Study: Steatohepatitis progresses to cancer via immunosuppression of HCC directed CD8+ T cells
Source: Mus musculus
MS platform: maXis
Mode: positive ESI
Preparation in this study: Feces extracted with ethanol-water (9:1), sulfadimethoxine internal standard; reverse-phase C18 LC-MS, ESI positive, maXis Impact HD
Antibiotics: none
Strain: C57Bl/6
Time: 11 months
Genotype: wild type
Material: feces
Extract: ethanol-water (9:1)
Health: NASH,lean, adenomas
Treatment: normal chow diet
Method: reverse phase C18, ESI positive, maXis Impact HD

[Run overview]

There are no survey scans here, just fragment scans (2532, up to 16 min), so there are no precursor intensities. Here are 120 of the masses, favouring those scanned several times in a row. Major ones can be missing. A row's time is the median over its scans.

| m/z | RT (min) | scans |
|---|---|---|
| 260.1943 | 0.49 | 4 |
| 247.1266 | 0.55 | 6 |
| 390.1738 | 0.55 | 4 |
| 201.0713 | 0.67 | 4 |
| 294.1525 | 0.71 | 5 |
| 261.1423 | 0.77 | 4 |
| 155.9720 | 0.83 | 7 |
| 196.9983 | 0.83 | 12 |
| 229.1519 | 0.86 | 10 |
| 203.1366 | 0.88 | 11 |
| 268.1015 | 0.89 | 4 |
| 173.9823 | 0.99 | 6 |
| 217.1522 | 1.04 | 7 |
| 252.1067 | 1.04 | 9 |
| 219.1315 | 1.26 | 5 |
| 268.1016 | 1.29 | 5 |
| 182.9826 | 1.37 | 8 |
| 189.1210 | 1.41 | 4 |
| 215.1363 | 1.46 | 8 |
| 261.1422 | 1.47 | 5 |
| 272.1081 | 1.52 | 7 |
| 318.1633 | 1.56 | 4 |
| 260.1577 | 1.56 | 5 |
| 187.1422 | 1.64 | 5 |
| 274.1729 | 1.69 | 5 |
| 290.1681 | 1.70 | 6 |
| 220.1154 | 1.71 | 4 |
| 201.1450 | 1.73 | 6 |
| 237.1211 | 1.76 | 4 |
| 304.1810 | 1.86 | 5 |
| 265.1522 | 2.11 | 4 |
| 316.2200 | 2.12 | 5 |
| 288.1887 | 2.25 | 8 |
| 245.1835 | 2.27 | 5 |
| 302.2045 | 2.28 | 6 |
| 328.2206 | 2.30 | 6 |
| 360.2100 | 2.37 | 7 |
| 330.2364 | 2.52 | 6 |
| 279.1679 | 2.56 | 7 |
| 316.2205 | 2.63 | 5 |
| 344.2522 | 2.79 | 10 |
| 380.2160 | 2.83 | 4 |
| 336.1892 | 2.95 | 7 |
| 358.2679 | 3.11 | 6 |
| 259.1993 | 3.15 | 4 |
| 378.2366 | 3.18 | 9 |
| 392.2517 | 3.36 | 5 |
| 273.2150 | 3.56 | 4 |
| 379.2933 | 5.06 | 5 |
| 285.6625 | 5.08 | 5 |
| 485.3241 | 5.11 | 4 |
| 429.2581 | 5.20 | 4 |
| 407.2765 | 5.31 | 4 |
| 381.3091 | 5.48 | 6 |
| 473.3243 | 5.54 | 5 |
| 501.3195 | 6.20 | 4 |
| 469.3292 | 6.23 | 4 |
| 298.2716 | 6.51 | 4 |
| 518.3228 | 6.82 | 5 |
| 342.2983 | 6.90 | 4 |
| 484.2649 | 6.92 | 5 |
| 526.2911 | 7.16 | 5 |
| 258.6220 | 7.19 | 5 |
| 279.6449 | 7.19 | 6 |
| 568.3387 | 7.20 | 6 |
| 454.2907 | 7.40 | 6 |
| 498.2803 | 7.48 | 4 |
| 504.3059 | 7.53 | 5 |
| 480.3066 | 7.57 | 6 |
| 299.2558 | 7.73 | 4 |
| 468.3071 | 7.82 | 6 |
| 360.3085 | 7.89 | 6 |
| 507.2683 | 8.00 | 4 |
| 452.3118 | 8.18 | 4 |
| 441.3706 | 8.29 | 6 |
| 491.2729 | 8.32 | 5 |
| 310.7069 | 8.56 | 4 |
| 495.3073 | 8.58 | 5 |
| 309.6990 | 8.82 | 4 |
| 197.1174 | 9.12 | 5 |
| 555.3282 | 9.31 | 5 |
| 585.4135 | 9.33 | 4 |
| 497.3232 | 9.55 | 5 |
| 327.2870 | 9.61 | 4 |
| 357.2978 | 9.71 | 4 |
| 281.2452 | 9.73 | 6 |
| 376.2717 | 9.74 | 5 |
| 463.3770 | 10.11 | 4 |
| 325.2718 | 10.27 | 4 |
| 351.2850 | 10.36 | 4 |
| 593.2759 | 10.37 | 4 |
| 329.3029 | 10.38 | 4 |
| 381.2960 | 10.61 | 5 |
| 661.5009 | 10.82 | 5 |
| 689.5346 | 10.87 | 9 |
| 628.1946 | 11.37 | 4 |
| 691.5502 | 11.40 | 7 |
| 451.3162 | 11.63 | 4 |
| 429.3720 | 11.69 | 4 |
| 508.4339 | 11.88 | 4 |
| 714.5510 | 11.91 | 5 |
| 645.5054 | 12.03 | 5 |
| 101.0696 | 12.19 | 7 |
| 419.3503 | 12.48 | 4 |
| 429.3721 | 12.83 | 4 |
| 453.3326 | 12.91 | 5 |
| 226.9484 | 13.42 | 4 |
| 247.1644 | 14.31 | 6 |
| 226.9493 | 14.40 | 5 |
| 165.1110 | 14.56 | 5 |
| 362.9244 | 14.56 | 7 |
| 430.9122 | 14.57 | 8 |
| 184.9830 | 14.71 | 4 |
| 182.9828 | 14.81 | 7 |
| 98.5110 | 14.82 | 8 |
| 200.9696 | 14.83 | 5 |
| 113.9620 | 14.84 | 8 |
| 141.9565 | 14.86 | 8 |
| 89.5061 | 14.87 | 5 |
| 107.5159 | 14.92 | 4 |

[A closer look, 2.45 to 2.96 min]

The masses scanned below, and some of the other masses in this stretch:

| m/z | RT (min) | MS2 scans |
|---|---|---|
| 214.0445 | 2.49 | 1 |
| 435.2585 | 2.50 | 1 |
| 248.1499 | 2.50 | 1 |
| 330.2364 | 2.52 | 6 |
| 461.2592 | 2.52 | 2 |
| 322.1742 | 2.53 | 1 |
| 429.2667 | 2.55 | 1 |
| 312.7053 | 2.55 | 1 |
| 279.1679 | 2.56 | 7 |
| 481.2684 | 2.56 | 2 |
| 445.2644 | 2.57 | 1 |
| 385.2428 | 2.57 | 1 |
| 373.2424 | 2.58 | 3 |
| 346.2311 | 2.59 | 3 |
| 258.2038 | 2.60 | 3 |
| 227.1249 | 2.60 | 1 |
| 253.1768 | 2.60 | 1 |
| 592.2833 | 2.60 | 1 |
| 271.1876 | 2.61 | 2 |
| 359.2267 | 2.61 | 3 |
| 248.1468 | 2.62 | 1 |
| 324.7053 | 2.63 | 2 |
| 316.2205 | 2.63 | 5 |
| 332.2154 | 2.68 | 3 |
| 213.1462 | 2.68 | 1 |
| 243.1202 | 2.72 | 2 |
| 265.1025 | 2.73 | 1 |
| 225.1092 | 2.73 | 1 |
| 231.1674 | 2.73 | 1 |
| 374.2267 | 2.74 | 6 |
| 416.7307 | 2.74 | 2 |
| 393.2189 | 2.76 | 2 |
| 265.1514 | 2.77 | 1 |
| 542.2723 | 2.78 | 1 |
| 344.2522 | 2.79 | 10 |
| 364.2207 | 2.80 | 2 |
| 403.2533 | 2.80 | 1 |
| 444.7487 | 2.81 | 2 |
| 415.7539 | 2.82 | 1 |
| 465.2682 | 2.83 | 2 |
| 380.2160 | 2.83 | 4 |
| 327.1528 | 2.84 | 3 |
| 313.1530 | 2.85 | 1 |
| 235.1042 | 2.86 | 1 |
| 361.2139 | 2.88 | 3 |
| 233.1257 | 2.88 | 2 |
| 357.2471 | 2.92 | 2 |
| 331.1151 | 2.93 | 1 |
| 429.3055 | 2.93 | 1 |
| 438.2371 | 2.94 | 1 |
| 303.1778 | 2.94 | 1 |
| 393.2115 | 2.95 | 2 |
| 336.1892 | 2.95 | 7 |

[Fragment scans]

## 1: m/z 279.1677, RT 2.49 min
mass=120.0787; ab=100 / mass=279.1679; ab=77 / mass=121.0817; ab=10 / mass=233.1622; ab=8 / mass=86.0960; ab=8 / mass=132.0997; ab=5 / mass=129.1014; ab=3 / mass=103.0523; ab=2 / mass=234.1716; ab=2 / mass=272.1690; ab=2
C15H22N2O3, seen as [M+H]+. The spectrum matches H-Phe-Leu-OH, CC(C)CC(NC(=O)C(N)Cc1ccccc1)C(=O)O (MSI level 2). The spectrum does not separate it from Phenylalanylisoleucine (CCC(C)C(NC(=O)C(N)Cc1ccccc1)C(=O)O).
Peak assignments:
m/z 86.0960 C5H12N+
m/z 103.0523 C8H7+
m/z 120.0787 C8H10N+
m/z 129.1014 C6H13N2O+
m/z 132.0997 C6H14NO2+
m/z 233.1622 C14H21N2O+ loss of CH2O2
m/z 279.1679 C15H23N2O3+ (precursor)

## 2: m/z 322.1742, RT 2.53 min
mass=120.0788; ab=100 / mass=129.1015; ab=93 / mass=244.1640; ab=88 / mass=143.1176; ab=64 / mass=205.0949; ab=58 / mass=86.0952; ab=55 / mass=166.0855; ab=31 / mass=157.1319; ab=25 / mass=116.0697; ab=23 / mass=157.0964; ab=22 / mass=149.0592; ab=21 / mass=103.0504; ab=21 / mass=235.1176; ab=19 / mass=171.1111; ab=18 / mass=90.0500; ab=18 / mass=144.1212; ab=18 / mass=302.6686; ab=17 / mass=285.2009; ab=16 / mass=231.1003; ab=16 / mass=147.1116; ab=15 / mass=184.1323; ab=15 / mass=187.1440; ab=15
Likely formula C16H23N3O4 ([M+H]+, ion C16H24N3O4+). Confidence 0.92.
Peak assignments:
m/z 86.0952 C5H12N+
m/z 103.0504 C3H7N2O2+
m/z 116.0697 C5H10NO2+
m/z 120.0788 C8H10N+
m/z 129.1015 C6H13N2O+
m/z 143.1176 C7H15N2O+
m/z 147.1116 C6H15N2O2+
m/z 149.0592 C9H9O2+
m/z 157.0964 C7H13N2O2+
m/z 157.1319 C8H17N2O+
m/z 166.0855 C9H12NO2+
m/z 171.1111 C8H15N2O2+
m/z 184.1323 C10H18NO2+
m/z 205.0949 C11H13N2O2+
m/z 231.1003 C14H15O3+ loss of C2H9N3O
m/z 235.1176 C13H17NO3+•

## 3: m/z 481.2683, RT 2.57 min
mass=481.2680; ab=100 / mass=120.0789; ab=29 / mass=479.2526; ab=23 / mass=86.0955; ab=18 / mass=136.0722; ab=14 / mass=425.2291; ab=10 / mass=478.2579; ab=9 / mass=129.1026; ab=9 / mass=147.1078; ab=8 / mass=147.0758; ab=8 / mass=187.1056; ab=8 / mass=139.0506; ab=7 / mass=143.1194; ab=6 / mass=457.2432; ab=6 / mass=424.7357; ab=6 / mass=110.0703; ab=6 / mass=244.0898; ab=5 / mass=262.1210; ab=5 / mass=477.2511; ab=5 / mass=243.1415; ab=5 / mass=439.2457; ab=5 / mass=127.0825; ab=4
Low-mass fragments fit 86.0955 C5H12N+. No formula scored well. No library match.

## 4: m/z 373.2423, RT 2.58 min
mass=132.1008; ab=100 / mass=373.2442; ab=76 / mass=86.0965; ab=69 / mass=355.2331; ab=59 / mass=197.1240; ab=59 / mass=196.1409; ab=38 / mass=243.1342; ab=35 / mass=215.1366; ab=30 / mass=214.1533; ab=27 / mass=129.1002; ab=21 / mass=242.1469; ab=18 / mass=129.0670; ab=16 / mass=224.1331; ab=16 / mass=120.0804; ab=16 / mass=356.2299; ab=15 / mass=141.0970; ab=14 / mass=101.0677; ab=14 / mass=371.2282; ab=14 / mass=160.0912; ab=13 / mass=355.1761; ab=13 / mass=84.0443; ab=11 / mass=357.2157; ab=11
Likely formula C17H32N4O5 ([M+H]+, ion C17H33N4O5+). Confidence 0.95.
Ranked candidates for C17H32N4O5 [M+H]+:
Gln-Leu-Leu, CC(C)CC(NC(=O)C(CC(C)C)NC(=O)C(N)CCC(N)=O)C(=O)O: 0.06
Gln-Ile-Leu, CCC(C)C(NC(=O)C(N)CCC(N)=O)C(=O)NC(CC(C)C)C(=O)O: 0.04
Gln-Leu-Ile, CCC(C)C(NC(=O)C(CC(C)C)NC(=O)C(N)CCC(N)=O)C(=O)O: 0.03
something else: 0.87
Peak assignments:
m/z 84.0443 C4H6NO+
m/z 86.0965 C5H12N+
m/z 120.0804 C8H10N+
m/z 129.1002 C6H13N2O+
m/z 132.1008 C6H14NO2+
m/z 197.1240 C5H17N4O4+
m/z 214.1533 C10H20N3O2+
m/z 215.1366 C10H19N2O3+
m/z 242.1469 C11H20N3O3+
m/z 355.2331 C17H31N4O4+ loss of H2O
m/z 373.2442 C17H33N4O5+ (precursor)

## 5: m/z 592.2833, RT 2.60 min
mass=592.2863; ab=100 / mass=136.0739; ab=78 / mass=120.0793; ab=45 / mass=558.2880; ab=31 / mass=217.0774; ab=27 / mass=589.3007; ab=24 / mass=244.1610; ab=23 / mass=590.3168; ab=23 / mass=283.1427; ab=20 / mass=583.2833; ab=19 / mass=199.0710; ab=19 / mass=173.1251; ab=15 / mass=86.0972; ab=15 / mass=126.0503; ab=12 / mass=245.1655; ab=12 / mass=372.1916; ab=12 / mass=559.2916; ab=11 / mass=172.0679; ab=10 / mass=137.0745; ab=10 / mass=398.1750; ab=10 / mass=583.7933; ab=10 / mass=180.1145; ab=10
Low-mass fragments fit 120.0793 C8H10N+. No formula scored well. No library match.

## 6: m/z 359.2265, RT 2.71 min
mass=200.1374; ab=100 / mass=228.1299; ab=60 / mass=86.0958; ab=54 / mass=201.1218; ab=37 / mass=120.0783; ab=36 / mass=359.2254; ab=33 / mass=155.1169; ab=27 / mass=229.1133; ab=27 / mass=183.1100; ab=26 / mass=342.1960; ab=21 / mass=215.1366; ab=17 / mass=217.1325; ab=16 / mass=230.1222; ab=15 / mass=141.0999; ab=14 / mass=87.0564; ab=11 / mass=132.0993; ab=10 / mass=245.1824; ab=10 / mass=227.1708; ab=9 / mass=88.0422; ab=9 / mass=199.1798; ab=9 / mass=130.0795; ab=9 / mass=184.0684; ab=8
Likely formula C16H30N4O5 ([M+H]+, ion C16H31N4O5+). Confidence 0.95.
Peak assignments:
m/z 86.0958 C5H12N+
m/z 141.0999 C7H13N2O+
m/z 155.1169 C8H15N2O+
m/z 183.1100 C9H15N2O2+
m/z 199.1798 C11H23N2O+
m/z 200.1374 C9H18N3O2+
m/z 201.1218 C9H17N2O3+
m/z 215.1366 C10H19N2O3+
m/z 217.1325 C13H17N2O+
m/z 245.1824 C12H25N2O3+
m/z 359.2254 C16H31N4O5+ (precursor)

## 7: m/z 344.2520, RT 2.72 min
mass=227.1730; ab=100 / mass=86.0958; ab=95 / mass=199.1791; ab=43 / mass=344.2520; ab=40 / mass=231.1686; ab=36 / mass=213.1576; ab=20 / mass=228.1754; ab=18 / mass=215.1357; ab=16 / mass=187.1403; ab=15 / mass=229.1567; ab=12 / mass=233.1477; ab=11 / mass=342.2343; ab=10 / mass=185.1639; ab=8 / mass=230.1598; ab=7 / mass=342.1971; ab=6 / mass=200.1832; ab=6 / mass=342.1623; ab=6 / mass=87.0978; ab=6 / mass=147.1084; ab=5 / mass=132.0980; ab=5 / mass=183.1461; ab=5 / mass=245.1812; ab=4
Tentatively Leu-Ile-Val, CCC(C)C(NC(=O)C(N)CC(C)C)C(=O)NC(C(=O)O)C(C)C or a related isomer (C17H33N3O4, [M+H]+). Confidence 0.51.
Peak assignments:
m/z 86.0958 C5H12N+
m/z 185.1639 C10H21N2O+
m/z 199.1791 C11H23N2O+
m/z 213.1576 C11H21N2O2+
m/z 215.1357 C10H19N2O3+
m/z 227.1730 C12H23N2O2+
m/z 229.1567 C16H21O+
m/z 231.1686 C11H23N2O3+
m/z 233.1477 C10H21N2O4+
m/z 344.2520 C17H34N3O4+ (precursor)

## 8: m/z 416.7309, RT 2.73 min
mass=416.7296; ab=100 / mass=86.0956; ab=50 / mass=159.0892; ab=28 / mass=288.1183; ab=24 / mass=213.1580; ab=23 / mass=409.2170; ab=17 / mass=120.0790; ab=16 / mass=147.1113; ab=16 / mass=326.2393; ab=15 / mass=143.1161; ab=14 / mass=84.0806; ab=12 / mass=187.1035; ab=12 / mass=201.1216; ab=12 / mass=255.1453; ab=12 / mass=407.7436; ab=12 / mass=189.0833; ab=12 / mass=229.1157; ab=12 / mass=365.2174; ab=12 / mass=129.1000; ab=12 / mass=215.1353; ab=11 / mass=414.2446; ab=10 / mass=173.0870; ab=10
Low-mass fragments fit 147.1113 C6H15N2O2+, 86.0956 C5H12N+, 84.0806 C5H10N+. No formula scored well. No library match.

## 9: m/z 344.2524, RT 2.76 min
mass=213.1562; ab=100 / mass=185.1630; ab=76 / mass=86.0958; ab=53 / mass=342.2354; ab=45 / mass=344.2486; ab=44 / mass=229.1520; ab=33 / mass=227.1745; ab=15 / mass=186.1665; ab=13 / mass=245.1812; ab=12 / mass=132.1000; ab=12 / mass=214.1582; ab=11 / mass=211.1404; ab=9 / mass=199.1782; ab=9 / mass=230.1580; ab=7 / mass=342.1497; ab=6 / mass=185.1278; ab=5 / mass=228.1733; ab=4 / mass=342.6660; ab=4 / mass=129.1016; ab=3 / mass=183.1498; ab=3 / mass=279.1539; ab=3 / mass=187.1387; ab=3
Likely formula C17H33N3O4 ([M+H]+, ion C17H34N3O4+). Confidence 0.99.
Peak assignments:
m/z 86.0958 C5H12N+
m/z 132.1000 C6H14NO2+
m/z 185.1278 C9H17N2O2+
m/z 185.1630 C10H21N2O+
m/z 199.1782 C11H23N2O+
m/z 227.1745 C12H23N2O2+
m/z 229.1520 C11H21N2O3+
m/z 344.2486 C17H34N3O4+ (precursor)

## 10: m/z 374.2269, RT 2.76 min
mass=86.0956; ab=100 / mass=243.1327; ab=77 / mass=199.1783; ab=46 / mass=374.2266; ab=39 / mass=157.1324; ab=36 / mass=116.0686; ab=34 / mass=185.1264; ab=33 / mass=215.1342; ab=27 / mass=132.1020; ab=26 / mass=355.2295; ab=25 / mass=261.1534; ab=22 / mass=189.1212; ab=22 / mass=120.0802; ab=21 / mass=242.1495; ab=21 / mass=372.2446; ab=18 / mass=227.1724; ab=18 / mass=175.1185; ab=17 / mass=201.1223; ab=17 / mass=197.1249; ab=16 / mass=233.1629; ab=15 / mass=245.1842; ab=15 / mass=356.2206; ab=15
Tentative composition C17H32N3O6+. Confidence 0.51.
Peak assignments:
m/z 86.0956 C5H12N+
m/z 116.0686 C5H10NO2+
m/z 120.0802 C8H10N+
m/z 157.1324 C8H17N2O+
m/z 185.1264 C9H17N2O2+
m/z 189.1212 C8H17N2O3+
m/z 199.1783 C11H23N2O+
m/z 201.1223 C9H17N2O3+
m/z 227.1724 C12H23N2O2+
m/z 233.1629 C14H21N2O+
m/z 243.1327 C11H19N2O4+
m/z 245.1842 C12H25N2O3+
m/z 374.2266 C17H32N3O6+ (precursor)

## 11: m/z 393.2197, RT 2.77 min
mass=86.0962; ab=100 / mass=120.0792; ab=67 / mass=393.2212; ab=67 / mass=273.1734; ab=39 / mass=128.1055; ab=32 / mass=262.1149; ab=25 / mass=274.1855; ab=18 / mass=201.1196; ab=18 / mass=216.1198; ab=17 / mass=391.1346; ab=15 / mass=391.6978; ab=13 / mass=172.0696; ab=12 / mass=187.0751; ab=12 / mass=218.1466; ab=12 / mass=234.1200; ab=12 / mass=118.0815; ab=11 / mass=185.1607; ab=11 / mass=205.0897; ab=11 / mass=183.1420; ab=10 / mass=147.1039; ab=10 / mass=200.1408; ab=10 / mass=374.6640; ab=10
Low-mass fragments fit 172.0696 C6H10N3O3+, 120.0792 C8H10N+, 86.0962 C5H12N+. No formula scored well. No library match.

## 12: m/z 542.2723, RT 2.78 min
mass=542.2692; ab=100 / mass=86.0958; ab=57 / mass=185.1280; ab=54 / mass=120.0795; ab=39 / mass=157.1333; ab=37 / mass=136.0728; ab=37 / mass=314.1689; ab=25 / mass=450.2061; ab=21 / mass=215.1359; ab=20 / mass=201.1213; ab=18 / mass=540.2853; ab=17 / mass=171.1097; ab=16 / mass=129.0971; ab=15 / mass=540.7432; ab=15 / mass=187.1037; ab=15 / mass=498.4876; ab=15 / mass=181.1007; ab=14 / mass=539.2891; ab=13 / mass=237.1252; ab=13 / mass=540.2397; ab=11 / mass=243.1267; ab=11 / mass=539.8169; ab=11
Low-mass fragments fit 157.1333 C8H17N2O+, 120.0795 C8H10N+, 86.0958 C5H12N+. No formula scored well. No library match.

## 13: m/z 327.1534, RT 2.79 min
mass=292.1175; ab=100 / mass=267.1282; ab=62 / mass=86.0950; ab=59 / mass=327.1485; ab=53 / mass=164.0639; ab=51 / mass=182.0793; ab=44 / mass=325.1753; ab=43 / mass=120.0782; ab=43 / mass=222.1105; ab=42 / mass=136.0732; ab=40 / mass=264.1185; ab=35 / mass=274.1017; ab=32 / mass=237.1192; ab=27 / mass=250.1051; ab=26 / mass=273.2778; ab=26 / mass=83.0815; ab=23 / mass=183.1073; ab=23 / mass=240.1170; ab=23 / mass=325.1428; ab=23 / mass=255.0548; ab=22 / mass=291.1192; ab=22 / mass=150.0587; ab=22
Low-mass fragments fit 86.0950 C5H12N+. No formula scored well. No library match.

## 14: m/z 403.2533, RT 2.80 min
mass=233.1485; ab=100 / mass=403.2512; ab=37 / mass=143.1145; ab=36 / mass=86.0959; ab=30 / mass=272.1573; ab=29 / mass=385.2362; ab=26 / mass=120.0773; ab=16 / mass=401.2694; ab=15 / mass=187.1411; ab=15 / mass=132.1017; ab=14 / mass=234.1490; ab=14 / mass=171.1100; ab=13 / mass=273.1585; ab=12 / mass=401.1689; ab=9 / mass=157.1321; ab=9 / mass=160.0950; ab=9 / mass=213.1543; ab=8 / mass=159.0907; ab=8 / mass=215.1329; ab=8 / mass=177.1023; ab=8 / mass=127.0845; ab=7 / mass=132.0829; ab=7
Likely formula C18H34N4O6 ([M+H]+, ion C18H35N4O6+). Confidence 0.95.
Peak assignments:
m/z 86.0959 C5H12N+
m/z 127.0845 C6H11N2O+
m/z 132.1017 C6H14NO2+
m/z 157.1321 C8H17N2O+
m/z 159.0907 C10H11N2+
m/z 160.0950 C7H14NO3+
m/z 233.1485 C10H21N2O4+
m/z 272.1573 C12H22N3O4+
m/z 403.2512 C18H35N4O6+ (precursor)

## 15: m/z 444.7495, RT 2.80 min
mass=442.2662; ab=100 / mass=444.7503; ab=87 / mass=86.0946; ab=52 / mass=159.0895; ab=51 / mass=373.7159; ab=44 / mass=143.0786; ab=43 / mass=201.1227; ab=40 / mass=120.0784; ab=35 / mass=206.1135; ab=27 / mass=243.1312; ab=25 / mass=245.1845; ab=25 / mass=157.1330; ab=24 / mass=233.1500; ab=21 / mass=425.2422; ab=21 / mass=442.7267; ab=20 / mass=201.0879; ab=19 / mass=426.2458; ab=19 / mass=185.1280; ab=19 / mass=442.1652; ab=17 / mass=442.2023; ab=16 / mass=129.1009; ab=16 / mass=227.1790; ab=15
Low-mass fragments fit 157.1330 C8H17N2O+, 86.0946 C5H12N+. No formula scored well. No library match.

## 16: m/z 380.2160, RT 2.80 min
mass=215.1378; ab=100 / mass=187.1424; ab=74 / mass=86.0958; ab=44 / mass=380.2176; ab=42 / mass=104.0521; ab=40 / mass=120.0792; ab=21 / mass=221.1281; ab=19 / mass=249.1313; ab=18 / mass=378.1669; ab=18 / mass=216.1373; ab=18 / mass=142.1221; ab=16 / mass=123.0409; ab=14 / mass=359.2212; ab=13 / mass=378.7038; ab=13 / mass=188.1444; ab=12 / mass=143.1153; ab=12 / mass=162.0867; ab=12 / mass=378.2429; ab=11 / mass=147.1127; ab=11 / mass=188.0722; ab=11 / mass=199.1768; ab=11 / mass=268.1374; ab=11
Likely formula C19H29N3O5 ([M+H]+, ion C19H30N3O5+). A better scan would help confirm this. Confidence 0.91.
Peak assignments:
m/z 86.0958 C5H12N+
m/z 120.0792 C8H10N+
m/z 123.0409 C5H5N3O+•
m/z 142.1221 C8H16NO+
m/z 162.0867 C5H12N3O3+
m/z 187.1424 C9H19N2O2+
m/z 215.1378 C10H19N2O3+
m/z 216.1373 C14H18NO+
m/z 221.1281 C12H17N2O2+
m/z 380.2176 C19H30N3O5+ (precursor)

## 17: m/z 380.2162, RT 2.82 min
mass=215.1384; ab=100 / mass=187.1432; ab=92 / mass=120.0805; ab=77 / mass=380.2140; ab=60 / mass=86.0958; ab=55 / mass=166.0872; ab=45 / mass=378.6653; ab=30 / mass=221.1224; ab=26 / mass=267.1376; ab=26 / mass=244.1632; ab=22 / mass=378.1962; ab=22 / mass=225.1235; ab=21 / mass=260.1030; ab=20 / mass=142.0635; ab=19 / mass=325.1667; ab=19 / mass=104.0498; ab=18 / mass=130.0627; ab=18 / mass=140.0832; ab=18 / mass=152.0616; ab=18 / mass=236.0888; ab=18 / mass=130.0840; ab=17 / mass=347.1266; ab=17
Likely formula C19H29N3O5 ([M+H]+, ion C19H30N3O5+). A better scan would help confirm this. Confidence 0.91.
Peak assignments:
m/z 86.0958 C5H12N+
m/z 120.0805 C8H10N+
m/z 130.0840 C6H12NO2+
m/z 142.0635 C10H8N+
m/z 152.0616 C12H8+•
m/z 187.1432 C9H19N2O2+
m/z 215.1384 C10H19N2O3+
m/z 236.0888 C12H14NO4+
m/z 244.1632 C11H22N3O3+
m/z 260.1030 C15H16O4+•
m/z 267.1376 C18H19O2+
m/z 380.2140 C19H30N3O5+ (precursor)

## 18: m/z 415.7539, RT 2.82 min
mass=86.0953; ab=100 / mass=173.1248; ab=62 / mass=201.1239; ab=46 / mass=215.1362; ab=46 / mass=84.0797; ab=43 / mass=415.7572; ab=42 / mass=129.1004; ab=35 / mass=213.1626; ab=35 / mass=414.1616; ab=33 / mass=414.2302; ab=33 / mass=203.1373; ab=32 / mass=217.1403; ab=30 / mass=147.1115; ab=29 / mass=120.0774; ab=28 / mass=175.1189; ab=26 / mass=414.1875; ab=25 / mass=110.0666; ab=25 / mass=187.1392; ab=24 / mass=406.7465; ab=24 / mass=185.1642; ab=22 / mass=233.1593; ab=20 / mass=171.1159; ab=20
Low-mass fragments fit 171.1159 C13H15+, 86.0953 C5H12N+, 84.0797 C5H10N+. No formula scored well. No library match.

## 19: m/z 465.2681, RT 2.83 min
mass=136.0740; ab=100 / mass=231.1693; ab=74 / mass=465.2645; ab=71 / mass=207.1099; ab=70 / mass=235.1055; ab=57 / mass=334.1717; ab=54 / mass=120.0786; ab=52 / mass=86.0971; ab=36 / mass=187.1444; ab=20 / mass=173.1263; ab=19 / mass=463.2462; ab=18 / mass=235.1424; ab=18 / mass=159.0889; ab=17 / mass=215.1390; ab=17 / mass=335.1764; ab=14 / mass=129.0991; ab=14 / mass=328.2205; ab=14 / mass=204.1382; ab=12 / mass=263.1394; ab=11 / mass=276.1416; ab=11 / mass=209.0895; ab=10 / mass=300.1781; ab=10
Likely formula C23H36N4O6 ([M+H]+, ion C23H37N4O6+). Confidence 0.94.
Peak assignments:
m/z 120.0786 C8H10N+
m/z 136.0740 C8H10NO+
m/z 173.1263 C8H17N2O2+
m/z 207.1099 C11H15N2O2+
m/z 209.0895 C10H13N2O3+
m/z 215.1390 C13H17N3+•
m/z 231.1693 C11H23N2O3+
m/z 235.1055 C12H15N2O3+
m/z 235.1424 C13H19N2O2+
m/z 276.1416 C12H22NO6+
m/z 300.1781 C15H26NO5+
m/z 328.2205 C16H30N3O4+
m/z 334.1717 C17H24N3O4+
m/z 465.2645 C23H37N4O6+ (precursor)

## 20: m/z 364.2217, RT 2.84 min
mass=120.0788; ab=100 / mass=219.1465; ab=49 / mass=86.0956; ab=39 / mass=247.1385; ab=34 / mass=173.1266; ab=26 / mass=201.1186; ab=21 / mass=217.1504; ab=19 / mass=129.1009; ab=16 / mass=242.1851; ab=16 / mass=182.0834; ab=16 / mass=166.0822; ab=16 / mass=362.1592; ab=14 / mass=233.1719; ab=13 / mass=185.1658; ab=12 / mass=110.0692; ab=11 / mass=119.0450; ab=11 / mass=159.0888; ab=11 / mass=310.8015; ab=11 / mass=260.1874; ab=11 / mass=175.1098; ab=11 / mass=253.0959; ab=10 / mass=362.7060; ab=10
Likely formula C19H29N3O4 ([M+H]+, ion C19H30N3O4+). Confidence 0.82.
Ranked candidates for C19H29N3O4 [M+H]+:
Phe-Val-Val, CC(C)C(NC(=O)C(NC(=O)C(N)Cc1ccccc1)C(C)C)C(=O)O: 0.36
Val-Phe-Val, CC(C)C(N)C(=O)NC(Cc1ccccc1)C(=O)NC(C(=O)O)C(C)C: 0.12
something else: 0.52
Peak assignments:
m/z 86.0956 C5H12N+
m/z 110.0692 C5H8N3+
m/z 119.0450 C3H7N2O3+
m/z 120.0788 C8H10N+
m/z 129.1009 C6H13N2O+
m/z 173.1266 C8H17N2O2+
m/z 175.1098 C12H15O+
m/z 182.0834 C12H10N2+•
m/z 219.1465 C13H19N2O+
m/z 233.1719 C12H25O4+
m/z 242.1851 C12H24N3O2+
m/z 260.1874 C16H24N2O+•

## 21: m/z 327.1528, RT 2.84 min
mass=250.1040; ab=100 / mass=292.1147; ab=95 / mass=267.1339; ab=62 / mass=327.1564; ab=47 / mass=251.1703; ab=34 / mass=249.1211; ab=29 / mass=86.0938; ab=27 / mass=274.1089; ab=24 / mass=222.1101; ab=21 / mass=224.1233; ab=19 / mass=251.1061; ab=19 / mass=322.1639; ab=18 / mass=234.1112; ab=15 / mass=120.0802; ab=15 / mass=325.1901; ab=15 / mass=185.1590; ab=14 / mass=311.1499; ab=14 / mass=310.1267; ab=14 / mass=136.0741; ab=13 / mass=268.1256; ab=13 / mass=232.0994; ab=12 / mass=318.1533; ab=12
Tentative composition C15H23N2O6+. Confidence 0.68.
Peak assignments:
m/z 120.0802 C8H10N+
m/z 136.0741 C8H10NO+
m/z 222.1101 C12H16NO3+
m/z 234.1112 C13H16NO3+ loss of C2H7NO3
m/z 249.1211 C13H17N2O3+ loss of C2H6O3
m/z 250.1040 C13H16NO4+ loss of C2H7NO2
m/z 292.1147 C15H18NO5+ loss of H2O + NH3
m/z 310.1267 C15H20NO6+ loss of NH3

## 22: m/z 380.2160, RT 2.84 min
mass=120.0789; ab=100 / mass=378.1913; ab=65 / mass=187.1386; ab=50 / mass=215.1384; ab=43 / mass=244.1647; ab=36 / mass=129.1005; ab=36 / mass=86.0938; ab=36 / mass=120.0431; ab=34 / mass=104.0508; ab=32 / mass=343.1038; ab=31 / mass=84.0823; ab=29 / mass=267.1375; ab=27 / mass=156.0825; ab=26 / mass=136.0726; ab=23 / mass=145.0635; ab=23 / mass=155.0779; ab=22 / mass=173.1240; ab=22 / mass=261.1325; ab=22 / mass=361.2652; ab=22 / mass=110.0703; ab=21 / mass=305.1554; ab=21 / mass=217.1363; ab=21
Tentative composition C19H30N3O5+.

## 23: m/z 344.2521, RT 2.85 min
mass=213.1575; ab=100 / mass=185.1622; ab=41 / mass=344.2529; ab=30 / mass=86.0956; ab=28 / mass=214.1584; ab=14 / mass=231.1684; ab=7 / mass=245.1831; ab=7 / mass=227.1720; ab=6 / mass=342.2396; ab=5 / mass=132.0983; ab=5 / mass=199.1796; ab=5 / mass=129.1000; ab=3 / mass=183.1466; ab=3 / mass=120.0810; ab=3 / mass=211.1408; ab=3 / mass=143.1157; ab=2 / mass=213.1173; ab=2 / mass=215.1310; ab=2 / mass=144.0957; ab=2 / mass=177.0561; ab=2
Tentatively Ile-Val-Leu, CCC(C)C(N)C(=O)NC(C(=O)NC(CC(C)C)C(=O)O)C(C)C or a related isomer (C17H33N3O4, [M+H]+). Confidence 0.51.
Peak assignments:
m/z 86.0956 C5H12N+
m/z 185.1622 C10H21N2O+
m/z 199.1796 C11H23N2O+
m/z 213.1575 C11H21N2O2+
m/z 227.1720 C12H23N2O2+
m/z 231.1684 C11H23N2O3+
m/z 245.1831 C12H25N2O3+ loss of C5H9NO
m/z 344.2529 C17H34N3O4+ (precursor)

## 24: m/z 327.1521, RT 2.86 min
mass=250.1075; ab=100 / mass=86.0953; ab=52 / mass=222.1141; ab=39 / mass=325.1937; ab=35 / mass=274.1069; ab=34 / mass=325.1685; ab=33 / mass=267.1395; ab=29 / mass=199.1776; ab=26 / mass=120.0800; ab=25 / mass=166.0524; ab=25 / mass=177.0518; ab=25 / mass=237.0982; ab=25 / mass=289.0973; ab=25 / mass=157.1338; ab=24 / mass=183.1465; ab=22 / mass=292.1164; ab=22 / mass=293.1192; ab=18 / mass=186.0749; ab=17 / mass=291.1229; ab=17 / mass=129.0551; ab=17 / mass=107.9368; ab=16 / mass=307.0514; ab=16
The ion is C15H23N2O6+. A better scan would help confirm this.

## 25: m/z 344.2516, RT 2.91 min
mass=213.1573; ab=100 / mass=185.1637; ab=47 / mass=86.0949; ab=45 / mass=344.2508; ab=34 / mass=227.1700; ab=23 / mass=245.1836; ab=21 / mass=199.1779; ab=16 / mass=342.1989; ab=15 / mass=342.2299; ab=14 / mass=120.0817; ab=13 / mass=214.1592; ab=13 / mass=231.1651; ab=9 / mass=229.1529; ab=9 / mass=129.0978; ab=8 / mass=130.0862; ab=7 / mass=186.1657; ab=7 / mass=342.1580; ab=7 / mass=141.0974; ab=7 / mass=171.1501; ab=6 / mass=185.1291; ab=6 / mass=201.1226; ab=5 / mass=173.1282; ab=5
Tentatively Ile-Val-Leu, CCC(C)C(N)C(=O)NC(C(=O)NC(CC(C)C)C(=O)O)C(C)C or a related isomer (C17H33N3O4, [M+H]+). Confidence 0.50.
Peak assignments:
m/z 86.0949 C5H12N+
m/z 130.0862 C6H12NO2+
m/z 185.1637 C10H21N2O+
m/z 199.1779 C11H23N2O+
m/z 201.1226 C9H17N2O3+
m/z 213.1573 C11H21N2O2+
m/z 229.1529 C11H21N2O3+
m/z 245.1836 C12H25N2O3+ loss of C5H9NO
m/z 344.2508 C17H34N3O4+ (precursor)

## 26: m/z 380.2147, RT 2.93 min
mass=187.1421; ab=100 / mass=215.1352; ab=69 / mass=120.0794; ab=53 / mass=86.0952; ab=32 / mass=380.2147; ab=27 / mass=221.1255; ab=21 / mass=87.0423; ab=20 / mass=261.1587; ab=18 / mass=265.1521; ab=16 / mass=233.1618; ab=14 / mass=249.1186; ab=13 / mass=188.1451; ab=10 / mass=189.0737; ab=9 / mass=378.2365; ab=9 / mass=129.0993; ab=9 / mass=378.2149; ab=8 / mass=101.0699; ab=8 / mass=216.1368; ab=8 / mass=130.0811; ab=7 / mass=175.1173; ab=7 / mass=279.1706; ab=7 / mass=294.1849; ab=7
Tentatively Leu-Phe-Thr, CC(C)CC(N)C(=O)NC(Cc1ccccc1)C(=O)NC(C(=O)O)C(C)O or a related isomer (C19H29N3O5, [M+H]+). Confidence 0.51.
Peak assignments:
m/z 86.0952 C5H12N+
m/z 101.0699 C4H9N2O+
m/z 120.0794 C8H10N+
m/z 187.1421 C9H19N2O2+
m/z 189.0737 C8H13O5+
m/z 221.1255 C12H17N2O2+
m/z 233.1618 C14H21N2O+
m/z 261.1587 C15H21N2O2+
m/z 265.1521 C14H21N2O3+
m/z 380.2147 C19H30N3O5+ (precursor)

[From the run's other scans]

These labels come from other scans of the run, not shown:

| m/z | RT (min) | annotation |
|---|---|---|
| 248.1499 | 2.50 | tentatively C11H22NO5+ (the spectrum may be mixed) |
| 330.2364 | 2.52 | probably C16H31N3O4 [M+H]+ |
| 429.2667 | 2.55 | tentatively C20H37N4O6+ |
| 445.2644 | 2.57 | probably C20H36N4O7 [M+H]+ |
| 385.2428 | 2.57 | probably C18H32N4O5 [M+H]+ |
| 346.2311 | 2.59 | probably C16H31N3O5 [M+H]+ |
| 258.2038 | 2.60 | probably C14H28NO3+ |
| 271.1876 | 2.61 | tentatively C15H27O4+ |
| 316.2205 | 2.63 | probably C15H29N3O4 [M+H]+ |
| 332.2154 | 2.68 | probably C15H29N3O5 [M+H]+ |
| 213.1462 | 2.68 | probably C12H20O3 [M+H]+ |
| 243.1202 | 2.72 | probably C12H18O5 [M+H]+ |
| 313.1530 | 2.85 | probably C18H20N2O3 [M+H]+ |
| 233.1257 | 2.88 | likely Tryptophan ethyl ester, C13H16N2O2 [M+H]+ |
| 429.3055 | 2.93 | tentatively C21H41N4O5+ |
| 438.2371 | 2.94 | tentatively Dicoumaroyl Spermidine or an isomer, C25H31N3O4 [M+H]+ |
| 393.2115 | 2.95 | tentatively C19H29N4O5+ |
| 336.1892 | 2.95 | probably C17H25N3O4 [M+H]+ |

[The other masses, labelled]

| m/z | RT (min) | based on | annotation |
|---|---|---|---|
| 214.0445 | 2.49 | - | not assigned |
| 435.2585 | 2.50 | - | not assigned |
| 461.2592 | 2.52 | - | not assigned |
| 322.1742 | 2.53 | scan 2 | probably C16H23N3O4 [M+H]+ |
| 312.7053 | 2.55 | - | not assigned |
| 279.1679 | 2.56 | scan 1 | putatively H-Phe-Leu-OH or an isomer, C15H22N2O3 [M+H]+ |
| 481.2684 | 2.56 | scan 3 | not assigned |
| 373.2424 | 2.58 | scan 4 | probably C17H32N4O5 [M+H]+ |
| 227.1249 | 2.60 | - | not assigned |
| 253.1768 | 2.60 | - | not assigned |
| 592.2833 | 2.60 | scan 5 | not assigned |
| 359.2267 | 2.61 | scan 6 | probably C16H30N4O5 [M+H]+ |
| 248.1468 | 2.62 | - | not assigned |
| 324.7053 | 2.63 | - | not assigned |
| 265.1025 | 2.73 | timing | probably [M+Na]+ of the molecule that gives 243.1202 (C12H18O5) |
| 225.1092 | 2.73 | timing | probably [M+H-H2O]+ of the molecule that gives 243.1202 (C12H18O5) |
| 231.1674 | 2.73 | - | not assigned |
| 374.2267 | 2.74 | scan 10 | tentatively C17H32N3O6+ |
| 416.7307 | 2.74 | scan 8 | not assigned |
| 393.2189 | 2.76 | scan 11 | not assigned |
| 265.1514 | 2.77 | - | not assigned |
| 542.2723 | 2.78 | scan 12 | not assigned |
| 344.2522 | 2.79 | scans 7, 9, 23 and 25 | tentatively Leu-Ile-Val or an isomer, C17H33N3O4 [M+H]+ |
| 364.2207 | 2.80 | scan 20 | probably C19H29N3O4 [M+H]+ |
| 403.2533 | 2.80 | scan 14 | probably C18H34N4O6 [M+H]+ |
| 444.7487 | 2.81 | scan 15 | not assigned |
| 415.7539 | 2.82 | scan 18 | not assigned |
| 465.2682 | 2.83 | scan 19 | probably C23H36N4O6 [M+H]+ |
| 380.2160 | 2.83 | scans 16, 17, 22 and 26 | tentatively Leu-Phe-Thr or an isomer, C19H29N3O5 [M+H]+ |
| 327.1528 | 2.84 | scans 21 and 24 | tentatively C15H23N2O6+ |
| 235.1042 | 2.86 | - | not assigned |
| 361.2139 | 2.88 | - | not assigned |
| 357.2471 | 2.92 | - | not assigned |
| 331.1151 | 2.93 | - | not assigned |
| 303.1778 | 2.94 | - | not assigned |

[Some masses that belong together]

- At 2.72 min, 3 masses probably come from one molecule, C12H18O5: 243.1202 [M+H]+, 265.1025 [M+Na]+ and 225.1092 [M+H-H2O]+.